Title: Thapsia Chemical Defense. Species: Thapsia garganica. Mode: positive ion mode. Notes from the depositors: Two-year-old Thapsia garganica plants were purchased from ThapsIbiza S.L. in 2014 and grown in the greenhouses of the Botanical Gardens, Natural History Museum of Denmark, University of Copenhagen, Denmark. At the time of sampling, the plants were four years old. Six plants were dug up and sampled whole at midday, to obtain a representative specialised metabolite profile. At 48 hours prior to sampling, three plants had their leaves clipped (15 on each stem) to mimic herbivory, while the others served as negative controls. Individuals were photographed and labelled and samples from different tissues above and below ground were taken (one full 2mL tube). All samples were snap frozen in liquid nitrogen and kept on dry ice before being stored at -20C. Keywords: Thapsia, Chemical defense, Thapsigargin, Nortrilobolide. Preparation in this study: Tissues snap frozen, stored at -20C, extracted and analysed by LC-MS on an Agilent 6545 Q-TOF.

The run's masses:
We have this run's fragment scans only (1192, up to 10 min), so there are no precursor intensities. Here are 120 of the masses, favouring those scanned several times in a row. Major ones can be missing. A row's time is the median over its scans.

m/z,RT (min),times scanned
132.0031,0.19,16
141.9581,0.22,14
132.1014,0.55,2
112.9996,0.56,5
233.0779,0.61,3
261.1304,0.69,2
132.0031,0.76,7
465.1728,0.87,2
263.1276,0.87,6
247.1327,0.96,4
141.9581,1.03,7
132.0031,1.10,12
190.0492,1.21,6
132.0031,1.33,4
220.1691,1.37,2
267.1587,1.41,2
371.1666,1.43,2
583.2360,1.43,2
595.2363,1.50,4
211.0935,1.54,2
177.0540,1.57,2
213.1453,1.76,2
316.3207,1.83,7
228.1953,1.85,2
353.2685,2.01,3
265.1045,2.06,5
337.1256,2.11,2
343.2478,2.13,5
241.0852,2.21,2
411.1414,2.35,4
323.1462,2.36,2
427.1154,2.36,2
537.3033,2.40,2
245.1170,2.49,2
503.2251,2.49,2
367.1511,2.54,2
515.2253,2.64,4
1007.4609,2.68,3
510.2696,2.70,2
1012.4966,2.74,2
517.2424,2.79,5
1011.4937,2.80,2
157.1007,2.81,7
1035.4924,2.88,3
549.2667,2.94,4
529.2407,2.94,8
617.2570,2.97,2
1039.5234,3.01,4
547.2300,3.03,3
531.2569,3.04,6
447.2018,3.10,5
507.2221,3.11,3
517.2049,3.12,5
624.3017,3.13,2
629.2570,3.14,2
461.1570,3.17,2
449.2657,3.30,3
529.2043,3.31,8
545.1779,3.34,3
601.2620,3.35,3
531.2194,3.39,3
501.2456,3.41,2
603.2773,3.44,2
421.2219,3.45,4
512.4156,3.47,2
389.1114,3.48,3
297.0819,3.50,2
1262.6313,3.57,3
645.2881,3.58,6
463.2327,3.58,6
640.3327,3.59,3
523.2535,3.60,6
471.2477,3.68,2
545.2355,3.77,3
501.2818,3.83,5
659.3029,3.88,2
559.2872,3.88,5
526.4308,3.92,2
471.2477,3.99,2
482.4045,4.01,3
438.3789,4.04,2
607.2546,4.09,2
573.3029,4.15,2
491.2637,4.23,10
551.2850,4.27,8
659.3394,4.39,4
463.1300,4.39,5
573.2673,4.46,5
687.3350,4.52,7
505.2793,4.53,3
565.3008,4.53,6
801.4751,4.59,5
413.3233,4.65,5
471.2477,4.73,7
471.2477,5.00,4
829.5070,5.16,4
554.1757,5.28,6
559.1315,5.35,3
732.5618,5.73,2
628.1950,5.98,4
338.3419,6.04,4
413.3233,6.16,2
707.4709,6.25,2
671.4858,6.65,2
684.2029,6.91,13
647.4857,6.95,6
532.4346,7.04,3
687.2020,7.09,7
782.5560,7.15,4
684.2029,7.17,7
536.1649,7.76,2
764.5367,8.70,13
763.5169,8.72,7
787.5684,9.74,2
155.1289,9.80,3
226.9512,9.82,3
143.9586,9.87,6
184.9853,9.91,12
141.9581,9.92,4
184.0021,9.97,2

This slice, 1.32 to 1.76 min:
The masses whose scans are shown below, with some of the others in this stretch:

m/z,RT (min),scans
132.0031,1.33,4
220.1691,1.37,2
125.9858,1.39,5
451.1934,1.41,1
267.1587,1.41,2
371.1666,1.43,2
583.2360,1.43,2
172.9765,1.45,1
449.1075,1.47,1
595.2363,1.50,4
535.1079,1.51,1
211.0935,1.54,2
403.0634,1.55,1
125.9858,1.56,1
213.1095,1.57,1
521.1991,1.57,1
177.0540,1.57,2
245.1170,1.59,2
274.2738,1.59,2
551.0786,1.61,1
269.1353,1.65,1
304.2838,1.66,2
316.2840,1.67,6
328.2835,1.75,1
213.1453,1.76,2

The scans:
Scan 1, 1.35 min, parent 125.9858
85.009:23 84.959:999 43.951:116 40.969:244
Reads as inorganic or metal-containing ion. A better scan would help confirm this.

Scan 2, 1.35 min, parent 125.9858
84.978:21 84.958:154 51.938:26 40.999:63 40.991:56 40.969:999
Reads as inorganic or metal-containing ion. A better scan would help confirm this.

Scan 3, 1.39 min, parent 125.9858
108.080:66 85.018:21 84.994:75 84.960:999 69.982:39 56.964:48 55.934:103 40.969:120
Reads as inorganic or metal-containing ion.

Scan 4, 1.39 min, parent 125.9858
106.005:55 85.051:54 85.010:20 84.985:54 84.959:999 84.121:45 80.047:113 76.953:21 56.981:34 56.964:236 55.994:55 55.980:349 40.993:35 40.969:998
Reads as inorganic or metal-containing ion.

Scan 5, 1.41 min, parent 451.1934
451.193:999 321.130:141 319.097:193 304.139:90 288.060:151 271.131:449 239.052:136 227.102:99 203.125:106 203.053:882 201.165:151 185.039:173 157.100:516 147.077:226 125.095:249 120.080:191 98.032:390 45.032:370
Losses from the precursor: C6H12O6 to 271.131. Low-mass fragments fit 120.080 C8H10N+, 45.032 C2H5O+. Possible markers: 120.080 (phenylalanine immonium).

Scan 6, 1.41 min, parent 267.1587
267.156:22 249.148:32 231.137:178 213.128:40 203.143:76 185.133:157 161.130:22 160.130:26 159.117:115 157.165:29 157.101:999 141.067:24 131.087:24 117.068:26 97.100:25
Ion C15H23O4+, likely [M+H]+ of C15H22O4; structure open.
Annotated peaks:
  m/z 267.156 precursor
  m/z 231.137 C15H19O2+ loss of 2 H2O
  m/z 213.128 C15H17O+ loss of 3 H2O
  m/z 203.143 C14H19O+ loss of CH2O2 + H2O
  m/z 185.133 C14H17+
  m/z 159.117 C12H15+ loss of C3H8O4
  m/z 157.101 C12H13+

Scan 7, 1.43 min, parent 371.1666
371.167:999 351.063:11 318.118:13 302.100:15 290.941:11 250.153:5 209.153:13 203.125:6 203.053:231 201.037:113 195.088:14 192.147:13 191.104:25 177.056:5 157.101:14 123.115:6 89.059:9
Ion C16H28NaO8+, likely [M+Na]+ of C16H28O8; structure open.
Annotated peaks:
  m/z 371.167 precursor
  m/z 209.153 C13H21O2+ loss of C3H7NaO6
  m/z 201.037 C6H10NaO6+ loss of C10H18O2
  m/z 191.104 C10H16NaO2+ loss of C6H12O6
  m/z 157.101 C12H13+

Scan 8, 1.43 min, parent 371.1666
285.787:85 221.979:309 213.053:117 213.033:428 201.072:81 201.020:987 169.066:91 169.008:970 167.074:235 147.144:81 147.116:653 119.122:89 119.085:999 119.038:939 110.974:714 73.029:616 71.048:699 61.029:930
Tentative composition C16H28NaO8+. A better scan would help confirm this. Some main peaks are unassigned, so the spectrum may be mixed.

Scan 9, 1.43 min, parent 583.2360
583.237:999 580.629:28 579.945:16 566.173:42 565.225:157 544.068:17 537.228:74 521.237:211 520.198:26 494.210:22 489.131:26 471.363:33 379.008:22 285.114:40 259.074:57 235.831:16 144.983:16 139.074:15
Tentative composition C26H40NaO13+.
Annotated peaks:
  m/z 583.237 precursor
  m/z 565.225 C26H38NaO12+ loss of H2O
  m/z 537.228 C25H38NaO11+ loss of CH2O2
  m/z 521.237 C25H38NaO10+ loss of CH2O3
  m/z 139.074 C8H11O2+

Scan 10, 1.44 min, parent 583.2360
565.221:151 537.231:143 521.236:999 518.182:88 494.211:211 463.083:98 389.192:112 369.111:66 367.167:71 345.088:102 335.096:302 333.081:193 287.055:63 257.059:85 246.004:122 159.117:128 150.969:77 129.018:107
Losses from the precursor: CH2O2 to 537.231. Low-mass fragments fit 159.117 C12H15+.

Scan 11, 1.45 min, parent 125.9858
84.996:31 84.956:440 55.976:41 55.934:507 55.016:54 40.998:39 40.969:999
Reads as inorganic or metal-containing ion.

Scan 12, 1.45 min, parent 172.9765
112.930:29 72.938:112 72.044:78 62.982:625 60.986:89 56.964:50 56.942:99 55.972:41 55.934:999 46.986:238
Reads as inorganic or metal-containing ion.

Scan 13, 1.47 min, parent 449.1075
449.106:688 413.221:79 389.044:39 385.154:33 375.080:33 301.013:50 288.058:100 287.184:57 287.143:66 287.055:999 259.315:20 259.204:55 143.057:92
Composition C21H21O11+; not identified further. Class: Flavonoids.
Annotated peaks:
  m/z 449.106 precursor
  m/z 287.055 C15H11O6+ loss of C6H10O5

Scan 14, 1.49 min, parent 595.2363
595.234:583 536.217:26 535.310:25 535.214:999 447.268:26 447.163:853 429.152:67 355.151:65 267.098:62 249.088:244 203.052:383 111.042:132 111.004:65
Ion C27H40NaO13+, likely [M+Na]+ of C27H40O13; structure open. Class: Prenol lipids.
Annotated peaks:
  m/z 595.234 precursor
  m/z 535.214 C25H36NaO11+ loss of C2H4O2
  m/z 447.163 C21H28NaO9+ loss of C6H12O4
  m/z 429.152 C21H26NaO8+ loss of C6H14O5
  m/z 355.151 C19H24NaO5+
  m/z 267.098 C15H16NaO3+
  m/z 249.088 C15H14NaO2+
  m/z 203.052 C6H12NaO6+
  m/z 111.042 C4H8NaO2+
  m/z 111.004 C3H4NaO3+

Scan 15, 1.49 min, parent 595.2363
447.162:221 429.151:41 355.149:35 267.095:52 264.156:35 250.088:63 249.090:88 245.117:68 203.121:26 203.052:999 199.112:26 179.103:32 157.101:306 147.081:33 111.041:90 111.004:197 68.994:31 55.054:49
Ion C27H40NaO13+, likely [M+Na]+ of C27H40O13; structure open. Class: Prenol lipids.
Annotated peaks:
  m/z 447.162 C21H28NaO9+ loss of C6H12O4
  m/z 429.151 C21H26NaO8+ loss of C6H14O5
  m/z 245.117 C15H17O3+
  m/z 203.052 C6H12NaO6+
  m/z 157.101 C12H13+
  m/z 111.041 C4H8NaO2+
  m/z 111.004 C3H4NaO3+
  m/z 55.054 C4H7+

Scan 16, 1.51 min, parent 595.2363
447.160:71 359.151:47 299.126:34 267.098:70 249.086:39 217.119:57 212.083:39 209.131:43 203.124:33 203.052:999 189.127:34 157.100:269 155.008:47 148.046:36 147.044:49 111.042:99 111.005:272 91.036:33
Ion C27H40NaO13+, likely [M+Na]+ of C27H40O13; structure open. Class: Prenol lipids.
Annotated peaks:
  m/z 447.160 C21H28NaO9+ loss of C6H12O4
  m/z 359.151 C13H27O11+
  m/z 267.098 C15H16NaO3+
  m/z 217.119 C12H18NaO2+
  m/z 203.052 C6H12NaO6+
  m/z 157.100 C12H13+
  m/z 147.044 C9H7O2+
  m/z 111.042 C4H8NaO2+
  m/z 111.005 C3H4NaO3+

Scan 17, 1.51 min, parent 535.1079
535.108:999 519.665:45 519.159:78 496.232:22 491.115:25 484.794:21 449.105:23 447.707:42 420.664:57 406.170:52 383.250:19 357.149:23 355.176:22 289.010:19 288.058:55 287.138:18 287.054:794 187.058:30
Ion C24H23O14+, likely [M+H]+ of C24H22O14; structure open. Class: Flavonoids.
Candidates, with the chance of each:
  Luteolin 7-O-(6''-malonylglucoside), O=C(O)CC(=O)OCC1OC(Oc2cc(O)c3c(=O)cc(-c4ccc(O)c(O)c4)oc3c2)C(O)C(O)C1O as [M+H]+ (10%)
  O=C(O)CC(=O)OCC1OC(Oc2cc3c(O)cc(O)cc3[o+]c2-c2ccc(O)c(O)c2)C(O)C(O)C1O as [M]+ (10%)
  C=C(OO)C(=O)OCC1OC(Oc2cc3c(O)cc(O)cc3[o+]c2-c2ccc(O)c(O)c2)C(O)C(O)C1O as [M]+ (4%)
  O=C(O)CC(=O)OCC1OC(Oc2cc(O)c3c(=O)c(O)c(-c4ccc(O)cc4)oc3c2)C(O)C(O)C1O as [M+H]+ (4%)
  not listed (72%)
Annotated peaks:
  m/z 535.108 precursor
  m/z 287.054 C15H11O6+

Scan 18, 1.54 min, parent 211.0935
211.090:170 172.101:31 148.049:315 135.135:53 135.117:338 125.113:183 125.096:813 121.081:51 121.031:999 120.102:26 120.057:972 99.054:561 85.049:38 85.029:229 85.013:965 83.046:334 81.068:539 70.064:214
Low-mass fragments fit 85.029 C4H5O2+, 70.064 C4H8N+. Possible markers: 70.064 (proline immonium).

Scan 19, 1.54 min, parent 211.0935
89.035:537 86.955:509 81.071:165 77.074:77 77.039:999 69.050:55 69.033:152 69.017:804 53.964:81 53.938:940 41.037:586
Tentative composition C9H16NaO4+. A better scan would help confirm this.

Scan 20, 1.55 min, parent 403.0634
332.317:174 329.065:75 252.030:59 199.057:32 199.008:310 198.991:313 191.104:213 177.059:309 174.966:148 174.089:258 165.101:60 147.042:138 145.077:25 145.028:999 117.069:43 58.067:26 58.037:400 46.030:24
Composition C17H16NaO10+; not identified further. A better scan would help confirm this.

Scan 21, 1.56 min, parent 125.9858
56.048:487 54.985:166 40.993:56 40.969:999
Reads as inorganic or metal-containing ion. A better scan would help confirm this.

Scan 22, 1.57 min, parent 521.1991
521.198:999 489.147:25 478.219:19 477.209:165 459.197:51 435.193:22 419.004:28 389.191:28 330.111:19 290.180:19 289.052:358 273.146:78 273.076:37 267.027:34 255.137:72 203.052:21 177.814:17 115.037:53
Ion C24H34NaO11+, likely [M+Na]+ of C24H34O11; structure open.
Annotated peaks:
  m/z 521.198 precursor
  m/z 477.209 C23H34NaO9+ loss of CO2
  m/z 459.197 C23H32NaO8+ loss of CH2O3
  m/z 389.191 C20H30NaO6+ loss of C4H4O5
  m/z 289.052 C9H14NaO9+
  m/z 273.076 C15H13O5+
  m/z 255.137 C17H19O2+
  m/z 203.052 C6H12NaO6+
  m/z 115.037 C3H8NaO3+

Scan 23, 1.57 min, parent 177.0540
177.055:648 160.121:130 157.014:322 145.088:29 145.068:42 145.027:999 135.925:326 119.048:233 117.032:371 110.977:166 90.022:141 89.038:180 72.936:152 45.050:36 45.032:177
Composition C10H9O3+; not identified further.
Candidates for C10H10O4 [M+H-H2O]+, with the chance of each:
  Methyl caffeate, COC(=O)C=Cc1ccc(O)c(O)c1 (29%)
  not listed (71%)
Annotated peaks:
  m/z 177.055 precursor
  m/z 145.027 C9H5O2+ loss of CH4O
  m/z 119.048 C8H7O+ loss of C2H2O2
  m/z 117.032 C8H5O+ loss of C2H4O2
  m/z 89.038 C7H5+ loss of C3H4O3

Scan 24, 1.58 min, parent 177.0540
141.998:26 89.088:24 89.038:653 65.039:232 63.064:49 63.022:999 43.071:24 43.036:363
Ion C10H9O3+, likely [M+H]+ of C10H8O3; structure open.
Candidates for C10H8O3 [M+H]+, with the chance of each:
  4-methoxy-3-methylidene-1-benzofuran-2-one, C=C1C(=O)Oc2cccc(OC)c21 (20%)
  5-[(5-methylfuran-2-yl)methylidene]furan-2-one, Cc1ccc(C=C2C=CC(=O)O2)o1 (8%)
  3-hydroxy-4-prop-2-ynoxybenzaldehyde, C#CCOc1ccc(C=O)cc1O (6%)
  not listed (66%)
Annotated peaks:
  m/z 89.038 C7H5+ loss of C3H4O3
  m/z 65.039 C5H5+ loss of C5H4O3
  m/z 63.022 C5H3+ loss of C5H6O3

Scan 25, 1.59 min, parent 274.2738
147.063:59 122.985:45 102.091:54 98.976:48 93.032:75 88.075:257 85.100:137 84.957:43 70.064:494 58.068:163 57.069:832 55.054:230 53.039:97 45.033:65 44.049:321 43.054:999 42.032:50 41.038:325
Composition C16H36NO2+; not identified further.
Candidates, with the chance of each:
  Lauryldiethanolamine, CCCCCCCCCCCCN(CCO)CCO as [M+H]+ (37%)
  Palmitic acid, CCCCCCCCCCCCCCCC(=O)O as [M+NH4]+ (12%)
  not listed (51%)
Annotated peaks:
  m/z 102.091 C5H12NO+ loss of C11H24O
  m/z 88.075 C4H10NO+ loss of C12H26O
  m/z 85.100 C6H13+ loss of C10H23NO2
  m/z 70.064 C4H8N+
  m/z 57.069 C4H9+
  m/z 55.054 C4H7+
  m/z 53.039 C4H5+
  m/z 45.033 C2H5O+
  m/z 44.049 C2H6N+
  m/z 43.054 C3H7+
  m/z 41.038 C3H5+

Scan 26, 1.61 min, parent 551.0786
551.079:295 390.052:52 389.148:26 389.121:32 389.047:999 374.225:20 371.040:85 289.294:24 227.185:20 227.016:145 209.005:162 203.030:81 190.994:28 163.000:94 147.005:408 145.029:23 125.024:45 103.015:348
Tentatively O=C(C=Cc1ccc(O)c(O)c1)OC1C=C(C(=O)O)OC(C(=O)O)C1OC(=O)C=Cc1ccc(O)c(O)c1 or a related isomer (C25H20O13, [M+Na]+).
Candidates for C25H20O13 [M+Na]+, with the chance of each:
  O=C(C=Cc1ccc(O)c(O)c1)OC1C=C(C(=O)O)OC(C(=O)O)C1OC(=O)C=Cc1ccc(O)c(O)c1 (33%)
  not listed (67%)
Annotated peaks:
  m/z 551.079 precursor
  m/z 371.040 C18H11O9+ loss of C7H9NaO4
  m/z 227.016 C7H8NaO7+
  m/z 209.005 C7H6NaO6+
  m/z 203.030 C9H8NaO4+
  m/z 163.000 C6H4NaO4+
  m/z 147.005 C6H4NaO3+
  m/z 125.024 C6H5O3+
  m/z 103.015 C5H4NaO+

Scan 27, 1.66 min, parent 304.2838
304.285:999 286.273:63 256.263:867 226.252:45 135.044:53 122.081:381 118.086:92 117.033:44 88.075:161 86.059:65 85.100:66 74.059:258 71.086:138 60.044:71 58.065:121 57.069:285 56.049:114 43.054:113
Tentatively N,N-bis(2-hydroxyethyl)tridecan-1-amine oxide, CCCCCCCCCCCCC[N+]([O-])(CCO)CCO or a related isomer (C17H37NO3, [M+H]+). Class: Organonitrogen compounds.
Annotated peaks:
  m/z 304.285 precursor
  m/z 286.273 C17H36NO2+ loss of H2O
  m/z 256.263 C16H34NO+ loss of CH4O2
  m/z 226.252 C15H32N+ loss of C2H6O3
  m/z 122.081 C4H12NO3+ loss of C13H26
  m/z 118.086 C5H12NO2+ loss of C12H26O
  m/z 88.075 C4H10NO+
  m/z 86.059 C4H8NO+
  m/z 85.100 C6H13+
  m/z 74.059 C3H8NO+
  m/z 71.086 C5H11+
  m/z 60.044 C2H6NO+
  m/z 58.065 C3H8N+
  m/z 57.069 C4H9+
  m/z 56.049 C3H6N+
  m/z 43.054 C3H7+

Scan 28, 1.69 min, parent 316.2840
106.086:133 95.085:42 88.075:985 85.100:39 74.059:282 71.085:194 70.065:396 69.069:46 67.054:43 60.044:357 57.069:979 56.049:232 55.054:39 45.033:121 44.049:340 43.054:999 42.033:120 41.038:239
Ion C18H38NO3+, likely [M+H]+ of C18H37NO3; structure open.
Annotated peaks:
  m/z 106.086 C4H12NO2+
  m/z 95.085 C7H11+
  m/z 88.075 C4H10NO+
  m/z 74.059 C3H8NO+
  m/z 71.085 C5H11+
  m/z 70.065 C4H8N+
  m/z 69.069 C5H9+
  m/z 67.054 C5H7+
  m/z 60.044 C2H6NO+
  m/z 57.069 C4H9+
  m/z 56.049 C3H6N+
  m/z 45.033 C2H5O+
  m/z 44.049 C2H6N+
  m/z 43.054 C3H7+
  m/z 42.033 C2H4N+
  m/z 41.038 C3H5+

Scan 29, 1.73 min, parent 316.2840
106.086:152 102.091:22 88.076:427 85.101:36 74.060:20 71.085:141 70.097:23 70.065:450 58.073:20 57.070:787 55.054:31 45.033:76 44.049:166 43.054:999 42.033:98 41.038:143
Ion C18H38NO3+, likely [M+H]+ of C18H37NO3; structure open.
Annotated peaks:
  m/z 106.086 C4H12NO2+
  m/z 88.076 C4H10NO+
  m/z 71.085 C5H11+
  m/z 70.065 C4H8N+
  m/z 57.070 C4H9+
  m/z 45.033 C2H5O+
  m/z 44.049 C2H6N+
  m/z 43.054 C3H7+
  m/z 42.033 C2H4N+
  m/z 41.038 C3H5+

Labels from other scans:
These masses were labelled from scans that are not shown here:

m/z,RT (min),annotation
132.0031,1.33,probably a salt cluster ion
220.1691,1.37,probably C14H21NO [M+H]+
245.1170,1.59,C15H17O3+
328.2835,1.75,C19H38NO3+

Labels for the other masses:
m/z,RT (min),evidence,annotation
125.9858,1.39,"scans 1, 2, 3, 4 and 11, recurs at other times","probably an inorganic or metal-containing ion (perhaps background, or a peak's tail)"
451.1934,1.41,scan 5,unlabelled
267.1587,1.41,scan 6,probably C15H22O4 [M+H]+
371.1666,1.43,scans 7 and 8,probably C16H28O8 [M+Na]+
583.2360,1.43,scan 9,tentatively C26H40NaO13+
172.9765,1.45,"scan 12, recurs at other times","probably an inorganic or metal-containing ion (perhaps background, or a peak's tail)"
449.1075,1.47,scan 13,C21H21O11+
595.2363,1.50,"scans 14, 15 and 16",probably C27H40O13 [M+Na]+
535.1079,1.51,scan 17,probably C24H22O14 [M+H]+
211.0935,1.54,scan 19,tentatively C9H16NaO4+
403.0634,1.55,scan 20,probably C17H16NaO10+
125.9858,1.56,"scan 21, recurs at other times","probably an inorganic or metal-containing ion (perhaps background, or a peak's tail)"
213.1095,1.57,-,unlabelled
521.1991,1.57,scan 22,probably C24H34O11 [M+Na]+
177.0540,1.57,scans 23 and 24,probably C10H8O3 [M+H]+
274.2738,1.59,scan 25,C16H36NO2+
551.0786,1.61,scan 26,"tentatively O=C(C=Cc1ccc(O)c(O)c1)OC1C=C(C(=O)O)OC(C(=O)O)C1OC(=O)C=Cc1ccc(O)c(O)c1 or an isomer, C25H20O13 [M+Na]+"
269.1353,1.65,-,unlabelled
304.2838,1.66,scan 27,"tentatively N,N-bis(2-hydroxyethyl)tridecan-1-amine oxide or an isomer, C17H37NO3 [M+H]+, usually a lab contaminant"
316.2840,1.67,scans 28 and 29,probably C18H37NO3 [M+H]+
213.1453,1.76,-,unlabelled